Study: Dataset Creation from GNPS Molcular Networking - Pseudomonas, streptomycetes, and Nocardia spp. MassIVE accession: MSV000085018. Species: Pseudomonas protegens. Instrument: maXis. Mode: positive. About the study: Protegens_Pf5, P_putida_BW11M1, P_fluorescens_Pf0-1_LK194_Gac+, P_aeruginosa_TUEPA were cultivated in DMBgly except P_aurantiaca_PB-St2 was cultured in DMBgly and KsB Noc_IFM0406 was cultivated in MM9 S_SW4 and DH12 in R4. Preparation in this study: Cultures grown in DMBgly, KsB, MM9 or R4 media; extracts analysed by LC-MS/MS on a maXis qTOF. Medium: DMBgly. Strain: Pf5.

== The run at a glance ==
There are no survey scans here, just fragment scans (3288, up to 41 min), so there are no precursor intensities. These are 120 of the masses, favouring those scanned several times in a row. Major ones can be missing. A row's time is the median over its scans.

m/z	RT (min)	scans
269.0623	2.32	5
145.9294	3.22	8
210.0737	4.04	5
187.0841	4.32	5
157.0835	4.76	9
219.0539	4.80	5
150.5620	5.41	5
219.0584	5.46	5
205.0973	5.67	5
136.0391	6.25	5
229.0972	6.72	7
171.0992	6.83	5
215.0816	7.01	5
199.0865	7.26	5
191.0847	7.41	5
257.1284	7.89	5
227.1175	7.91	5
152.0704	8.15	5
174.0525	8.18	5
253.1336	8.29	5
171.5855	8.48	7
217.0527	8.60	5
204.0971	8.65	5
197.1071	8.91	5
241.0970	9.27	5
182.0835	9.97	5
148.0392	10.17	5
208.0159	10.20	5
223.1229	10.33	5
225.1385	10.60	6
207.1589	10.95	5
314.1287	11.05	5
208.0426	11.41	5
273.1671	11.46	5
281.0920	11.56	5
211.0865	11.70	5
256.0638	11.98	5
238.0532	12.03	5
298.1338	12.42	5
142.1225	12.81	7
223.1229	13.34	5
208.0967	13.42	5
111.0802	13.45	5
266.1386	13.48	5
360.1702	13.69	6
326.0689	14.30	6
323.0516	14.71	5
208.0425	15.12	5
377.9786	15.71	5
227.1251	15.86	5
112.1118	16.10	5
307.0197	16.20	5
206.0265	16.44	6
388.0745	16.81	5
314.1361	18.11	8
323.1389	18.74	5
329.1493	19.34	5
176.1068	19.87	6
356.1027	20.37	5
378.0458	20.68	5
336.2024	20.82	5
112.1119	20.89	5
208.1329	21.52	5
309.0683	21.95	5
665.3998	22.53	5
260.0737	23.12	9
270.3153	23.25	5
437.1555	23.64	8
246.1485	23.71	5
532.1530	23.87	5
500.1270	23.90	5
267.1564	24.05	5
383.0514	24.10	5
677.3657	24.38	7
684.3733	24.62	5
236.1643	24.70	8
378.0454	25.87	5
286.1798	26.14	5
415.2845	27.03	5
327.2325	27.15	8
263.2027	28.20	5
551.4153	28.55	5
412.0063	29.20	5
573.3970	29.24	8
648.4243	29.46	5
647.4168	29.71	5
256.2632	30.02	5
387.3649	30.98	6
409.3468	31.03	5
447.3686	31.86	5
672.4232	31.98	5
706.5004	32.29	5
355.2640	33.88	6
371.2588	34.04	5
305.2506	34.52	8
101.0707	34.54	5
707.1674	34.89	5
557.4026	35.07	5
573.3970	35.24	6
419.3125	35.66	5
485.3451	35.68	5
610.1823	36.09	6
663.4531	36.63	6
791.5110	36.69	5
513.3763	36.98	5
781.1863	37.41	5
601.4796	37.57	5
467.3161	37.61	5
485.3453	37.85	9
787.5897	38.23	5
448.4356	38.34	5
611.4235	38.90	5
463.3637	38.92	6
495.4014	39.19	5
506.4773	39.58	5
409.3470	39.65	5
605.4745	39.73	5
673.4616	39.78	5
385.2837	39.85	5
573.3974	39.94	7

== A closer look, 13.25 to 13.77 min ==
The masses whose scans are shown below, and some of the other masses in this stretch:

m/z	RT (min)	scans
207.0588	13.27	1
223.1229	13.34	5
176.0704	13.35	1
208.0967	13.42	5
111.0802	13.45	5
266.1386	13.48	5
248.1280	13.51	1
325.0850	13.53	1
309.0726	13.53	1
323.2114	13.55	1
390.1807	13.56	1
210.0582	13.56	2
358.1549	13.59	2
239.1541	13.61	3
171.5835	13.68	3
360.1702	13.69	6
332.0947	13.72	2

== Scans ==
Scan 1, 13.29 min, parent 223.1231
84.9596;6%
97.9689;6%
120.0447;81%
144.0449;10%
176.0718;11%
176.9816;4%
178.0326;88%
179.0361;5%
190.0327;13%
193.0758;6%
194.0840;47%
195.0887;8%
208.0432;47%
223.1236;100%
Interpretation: Likely formula C15H14N2 ([M+H]+, ion C15H15N2+). Much of the strong signal is not assigned to this ion.

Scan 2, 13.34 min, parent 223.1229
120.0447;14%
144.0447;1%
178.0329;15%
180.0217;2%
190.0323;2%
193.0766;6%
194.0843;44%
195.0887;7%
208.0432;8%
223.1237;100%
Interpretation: Likely formula C15H14N2 ([M+H]+, ion C15H15N2+). Estimated probability 0.97.
Annotated peaks: 193.0766 C13H9N2+ (C2H6 lost); 194.0843 C13H10N2+•; 223.1237 precursor

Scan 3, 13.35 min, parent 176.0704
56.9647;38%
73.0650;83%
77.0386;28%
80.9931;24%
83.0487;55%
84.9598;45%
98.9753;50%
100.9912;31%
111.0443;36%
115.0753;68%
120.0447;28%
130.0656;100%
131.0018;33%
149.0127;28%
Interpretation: Likely formula C10H9NO2 ([M+H]+, ion C10H10NO2+). Much of the strong signal is not assigned to this ion.

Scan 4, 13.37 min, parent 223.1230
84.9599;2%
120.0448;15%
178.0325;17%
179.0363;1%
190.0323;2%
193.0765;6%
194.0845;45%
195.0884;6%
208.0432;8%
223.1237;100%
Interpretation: Likely formula C15H14N2 ([M+H]+, ion C15H15N2+). Estimated probability 0.97.
Annotated peaks: 193.0765 C13H9N2+ (C2H6 lost); 194.0845 C13H10N2+•; 223.1237 precursor

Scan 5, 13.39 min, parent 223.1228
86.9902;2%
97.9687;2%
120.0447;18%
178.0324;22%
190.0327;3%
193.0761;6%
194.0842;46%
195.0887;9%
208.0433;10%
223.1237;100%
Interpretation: Likely formula C15H14N2 ([M+H]+, ion C15H15N2+).

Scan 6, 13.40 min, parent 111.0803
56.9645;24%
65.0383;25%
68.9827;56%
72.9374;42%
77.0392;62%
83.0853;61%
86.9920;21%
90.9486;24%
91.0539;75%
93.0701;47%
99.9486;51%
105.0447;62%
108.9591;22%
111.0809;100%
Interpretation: Losses from the precursor: H2O to 93.0701, CO to 83.0853, C2H6O to 65.0383. Fragments with one fitting formula: 93.0701 C7H9+, 83.0853 C6H11+, 65.0383 C5H5+.

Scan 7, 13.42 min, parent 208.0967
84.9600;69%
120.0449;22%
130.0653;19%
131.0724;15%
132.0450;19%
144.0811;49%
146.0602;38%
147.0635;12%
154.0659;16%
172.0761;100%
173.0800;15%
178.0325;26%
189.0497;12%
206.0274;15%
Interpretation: Likely formula C11H13NO3 ([M+H]+, ion C11H14NO3+). Estimated probability 0.96.
Annotated peaks: 120.0449 C7H6NO+ (C4H8O2 lost); 130.0653 C9H8N+ (C2H6O3 lost); 131.0724 C9H9N+•; 132.0450 C8H6NO+ (C3H8O2 lost); 144.0811 C10H10N+ (CH2O2 + H2O lost); 146.0602 C9H8NO+ (C2H6O2 lost); 154.0659 C11H8N+ (3 H2O lost); 172.0761 C11H10NO+ (2 H2O lost)
Possible structures for C11H13NO3 [M+H]+ (probability): 2-(1-methyl-2-oxopropylamino)-benzoic acid, CC(=O)C(C)Nc1ccccc1C(=O)O (10%); not listed (90%)

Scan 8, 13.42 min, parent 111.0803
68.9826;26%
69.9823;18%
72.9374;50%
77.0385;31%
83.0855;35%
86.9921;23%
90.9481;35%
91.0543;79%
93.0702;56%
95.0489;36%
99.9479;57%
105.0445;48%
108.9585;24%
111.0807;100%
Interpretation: Likely formula C7H10O ([M+H]+, ion C7H11O+).

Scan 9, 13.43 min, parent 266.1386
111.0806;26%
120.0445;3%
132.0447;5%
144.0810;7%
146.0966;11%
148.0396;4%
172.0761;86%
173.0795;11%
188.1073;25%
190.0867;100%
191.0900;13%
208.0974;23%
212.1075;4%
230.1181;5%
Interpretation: The ion is C14H20NO4+. Estimated probability 1.00. Likely class: Benzene and substituted derivatives.
Annotated peaks: 111.0806 C7H11O+; 132.0447 C8H6NO+; 144.0810 C10H10N+; 146.0966 C10H12N+; 172.0761 C11H10NO+; 188.1073 C12H14NO+ (C2H6O3 lost); 190.0867 C11H12NO2+ (C3H8O2 lost); 208.0974 C11H14NO3+ (C3H6O lost); 212.1075 C14H14NO+ (3 H2O lost); 230.1181 C14H16NO2+ (2 H2O lost)

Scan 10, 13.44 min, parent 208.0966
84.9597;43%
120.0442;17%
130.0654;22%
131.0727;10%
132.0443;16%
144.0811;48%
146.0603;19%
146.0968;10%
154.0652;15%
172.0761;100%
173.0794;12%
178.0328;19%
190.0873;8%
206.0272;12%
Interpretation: Likely formula C11H13NO3 ([M+H]+, ion C11H14NO3+). Estimated probability 0.96.
Annotated peaks: 120.0442 C7H6NO+ (C4H8O2 lost); 130.0654 C9H8N+ (C2H6O3 lost); 132.0443 C8H6NO+ (C3H8O2 lost); 144.0811 C10H10N+ (CH2O2 + H2O lost); 146.0603 C9H8NO+ (C2H6O2 lost); 146.0968 C10H12N+ (CH2O3 lost); 154.0652 C11H8N+ (3 H2O lost); 172.0761 C11H10NO+ (2 H2O lost); 190.0873 C11H12NO2+ (H2O lost)
Possible structures for C11H13NO3 [M+H]+ (probability): 2-(1-methyl-2-oxopropylamino)-benzoic acid, CC(=O)C(C)Nc1ccccc1C(=O)O (10%); not listed (90%)

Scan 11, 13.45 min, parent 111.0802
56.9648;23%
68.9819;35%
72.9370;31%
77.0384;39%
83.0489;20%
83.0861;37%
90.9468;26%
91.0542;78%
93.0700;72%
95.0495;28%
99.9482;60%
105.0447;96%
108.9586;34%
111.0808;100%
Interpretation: Likely formula C7H10O ([M+H]+, ion C7H11O+).

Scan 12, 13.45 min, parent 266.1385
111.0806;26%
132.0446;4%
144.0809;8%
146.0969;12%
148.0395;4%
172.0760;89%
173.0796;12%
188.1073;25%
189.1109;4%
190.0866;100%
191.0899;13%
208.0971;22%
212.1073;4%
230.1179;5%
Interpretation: The ion is C14H20NO4+. Estimated probability 1.00. Likely class: Benzene and substituted derivatives.
Annotated peaks: 111.0806 C7H11O+; 132.0446 C8H6NO+; 144.0809 C10H10N+; 146.0969 C10H12N+; 172.0760 C11H10NO+; 188.1073 C12H14NO+ (C2H6O3 lost); 190.0866 C11H12NO2+ (C3H8O2 lost); 208.0971 C11H14NO3+ (C3H6O lost); 212.1073 C14H14NO+ (3 H2O lost); 230.1179 C14H16NO2+ (2 H2O lost)

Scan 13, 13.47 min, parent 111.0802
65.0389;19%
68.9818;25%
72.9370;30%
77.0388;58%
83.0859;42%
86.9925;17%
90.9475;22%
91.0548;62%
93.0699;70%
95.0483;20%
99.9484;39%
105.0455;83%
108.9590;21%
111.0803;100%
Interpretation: Likely formula C7H10O ([M+H]+, ion C7H11O+).

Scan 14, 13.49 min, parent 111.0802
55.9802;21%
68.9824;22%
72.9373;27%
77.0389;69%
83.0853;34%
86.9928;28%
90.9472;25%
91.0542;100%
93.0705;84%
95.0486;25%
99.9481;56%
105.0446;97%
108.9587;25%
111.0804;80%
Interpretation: Likely formula C7H10O ([M+H]+, ion C7H11O+).

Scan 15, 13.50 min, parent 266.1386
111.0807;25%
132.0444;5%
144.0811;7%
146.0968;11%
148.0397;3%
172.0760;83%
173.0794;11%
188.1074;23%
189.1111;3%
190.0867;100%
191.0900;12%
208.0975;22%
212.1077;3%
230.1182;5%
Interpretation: The ion is C14H20NO4+. Estimated probability 1.00. Likely class: Benzene and substituted derivatives.
Annotated peaks: 111.0807 C7H11O+; 132.0444 C8H6NO+; 144.0811 C10H10N+; 146.0968 C10H12N+; 172.0760 C11H10NO+; 188.1074 C12H14NO+ (C2H6O3 lost); 190.0867 C11H12NO2+ (C3H8O2 lost); 208.0975 C11H14NO3+ (C3H6O lost); 230.1182 C14H16NO2+ (2 H2O lost)

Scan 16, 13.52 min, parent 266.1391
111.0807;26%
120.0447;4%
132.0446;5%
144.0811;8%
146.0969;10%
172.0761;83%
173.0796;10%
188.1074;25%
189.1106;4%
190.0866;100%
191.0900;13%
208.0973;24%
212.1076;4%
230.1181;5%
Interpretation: The ion is C14H20NO4+. Estimated probability 1.00. Likely class: Benzene and substituted derivatives.
Annotated peaks: 111.0807 C7H11O+; 132.0446 C8H6NO+; 144.0811 C10H10N+; 146.0969 C10H12N+; 172.0761 C11H10NO+; 188.1074 C12H14NO+ (C2H6O3 lost); 190.0866 C11H12NO2+ (C3H8O2 lost); 208.0973 C11H14NO3+ (C3H6O lost); 212.1076 C14H14NO+ (3 H2O lost); 230.1181 C14H16NO2+ (2 H2O lost)

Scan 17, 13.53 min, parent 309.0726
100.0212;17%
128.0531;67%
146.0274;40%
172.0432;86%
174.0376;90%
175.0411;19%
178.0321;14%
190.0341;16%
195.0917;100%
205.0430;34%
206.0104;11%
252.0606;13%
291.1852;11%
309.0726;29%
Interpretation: No annotation.

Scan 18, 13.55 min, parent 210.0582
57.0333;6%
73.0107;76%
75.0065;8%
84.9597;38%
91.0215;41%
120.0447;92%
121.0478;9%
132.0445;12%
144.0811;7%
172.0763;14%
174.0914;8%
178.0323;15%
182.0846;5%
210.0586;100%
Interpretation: Likely formula C10H11NO2S ([M+H]+, ion C10H12NO2S+). Estimated probability 0.91. Likely class: Phenols.
Annotated peaks: 57.0333 C3H5O+; 73.0107 C3H5S+; 91.0215 C3H7OS+; 120.0447 C7H6NO+ (C3H6OS lost); 132.0445 C8H6NO+ (C2H6OS lost); 144.0811 C10H10N+ (H2O2S lost); 178.0323 C9H8NOS+ (CH4O lost); 210.0586 precursor
Possible structures for C10H11NO2S [M+H]+ (probability): Aerugine, OCC1CSC(c2ccccc2O)=N1 (41%); not listed (59%)

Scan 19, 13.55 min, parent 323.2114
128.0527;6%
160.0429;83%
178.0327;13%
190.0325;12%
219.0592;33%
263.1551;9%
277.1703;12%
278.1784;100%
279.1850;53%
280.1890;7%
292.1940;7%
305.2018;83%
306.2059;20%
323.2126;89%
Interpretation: Likely formula C21H26N2O ([M+H]+, ion C21H27N2O+). Estimated probability 0.82.
Annotated peaks: 263.1551 C18H19N2+ (C3H8O lost); 277.1703 C19H21N2+ (C2H6O lost); 278.1784 C19H22N2+•; 279.1850 C19H23N2+ (C2H4O lost); 305.2018 C21H25N2+ (H2O lost); 323.2126 precursor

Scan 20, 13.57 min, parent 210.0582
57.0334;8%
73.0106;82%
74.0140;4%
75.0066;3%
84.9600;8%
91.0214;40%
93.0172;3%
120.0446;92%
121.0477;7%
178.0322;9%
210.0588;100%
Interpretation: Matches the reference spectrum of Aerugine. Formula C10H11NO2S, ion [M+H]+, structure OCC1CSC(c2ccccc2O)=N1. Belongs to Benzenoids > Phenols.
Annotated peaks: 73.0106 C3H5S+; 91.0214 C3H7OS+; 120.0446 C7H6NO+ (C3H6OS lost); 178.0322 C9H8NOS+ (CH4O lost); 210.0588 precursor

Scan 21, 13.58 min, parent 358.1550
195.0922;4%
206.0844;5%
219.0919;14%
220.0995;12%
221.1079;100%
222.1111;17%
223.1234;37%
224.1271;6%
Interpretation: Ranked ion formulas (unconfirmed): C22H20N3O2+ 0.30.

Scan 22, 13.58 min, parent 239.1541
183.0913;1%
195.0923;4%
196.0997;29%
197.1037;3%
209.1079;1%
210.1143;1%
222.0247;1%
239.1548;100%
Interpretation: The ion is C16H19N2+. Estimated probability 1.00.
Annotated peaks: 183.0913 C12H11N2+ (C4H8 lost); 195.0923 C13H11N2+ (C3H8 lost); 196.0997 C13H12N2+•; 209.1079 C14H13N2+ (C2H6 lost); 239.1548 precursor

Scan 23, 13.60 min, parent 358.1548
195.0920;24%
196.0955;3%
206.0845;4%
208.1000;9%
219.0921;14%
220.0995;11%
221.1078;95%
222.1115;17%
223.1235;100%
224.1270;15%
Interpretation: Ranked ion formulas (unconfirmed): C22H20N3O2+ 0.82. If right, neutral C22H19N3O2, [M+H]+. Assuming C22H20N3O2+: fragments: 223.1235 C15H15N2+, 221.1078 C15H13N2+, 219.0921 C15H11N2+, 195.0920 C13H11N2+.

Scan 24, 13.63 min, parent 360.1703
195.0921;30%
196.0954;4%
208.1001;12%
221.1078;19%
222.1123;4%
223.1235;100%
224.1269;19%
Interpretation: Ranked ion formulas (unconfirmed): C22H22N3O2+ 0.77. If right, neutral C22H21N3O2, [M+H]+. Assuming C22H22N3O2+: peaks explained: 223.1235 C15H15N2+, 221.1078 C15H13N2+, 195.0921 C13H11N2+.

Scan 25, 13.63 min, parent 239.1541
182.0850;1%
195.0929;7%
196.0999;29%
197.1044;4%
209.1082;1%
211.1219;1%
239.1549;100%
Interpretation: The ion is C16H19N2+. Estimated probability 1.00.
Annotated peaks: 195.0929 C13H11N2+ (C3H8 lost); 196.0999 C13H12N2+•; 239.1549 precursor

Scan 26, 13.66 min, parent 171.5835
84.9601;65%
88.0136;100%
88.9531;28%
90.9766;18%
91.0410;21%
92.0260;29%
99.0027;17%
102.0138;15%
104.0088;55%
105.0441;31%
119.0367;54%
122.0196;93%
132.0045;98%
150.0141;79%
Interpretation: No annotation.

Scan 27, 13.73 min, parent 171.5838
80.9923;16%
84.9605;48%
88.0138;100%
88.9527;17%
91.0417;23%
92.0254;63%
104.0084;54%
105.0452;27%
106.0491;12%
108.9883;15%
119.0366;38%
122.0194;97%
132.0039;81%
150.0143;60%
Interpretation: Not annotated.

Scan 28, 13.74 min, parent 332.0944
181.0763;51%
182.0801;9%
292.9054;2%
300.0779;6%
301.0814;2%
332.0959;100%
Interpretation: Ranked ion formulas (unconfirmed): C17H18NO4S+ 0.11.

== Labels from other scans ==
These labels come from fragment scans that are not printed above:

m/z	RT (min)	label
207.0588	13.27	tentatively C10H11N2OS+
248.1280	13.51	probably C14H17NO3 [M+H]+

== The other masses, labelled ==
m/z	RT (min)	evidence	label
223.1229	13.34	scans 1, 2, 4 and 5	probably C15H14N2 [M+H]+ (the spectrum may be mixed)
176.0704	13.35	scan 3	probably C10H9NO2 [M+H]+ (the spectrum may be mixed)
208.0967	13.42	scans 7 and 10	probably C11H13NO3 [M+H]+
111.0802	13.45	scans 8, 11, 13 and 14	probably C7H10O [M+H]+
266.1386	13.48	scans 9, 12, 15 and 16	C14H20NO4+
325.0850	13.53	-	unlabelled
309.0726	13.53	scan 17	unlabelled
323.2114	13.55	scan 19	probably C21H26N2O [M+H]+
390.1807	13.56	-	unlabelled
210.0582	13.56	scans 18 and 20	putatively Aerugine, C10H11NO2S [M+H]+
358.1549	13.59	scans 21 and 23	unlabelled
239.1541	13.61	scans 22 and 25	C16H19N2+
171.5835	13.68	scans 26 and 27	unlabelled
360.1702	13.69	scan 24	unlabelled
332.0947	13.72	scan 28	unlabelled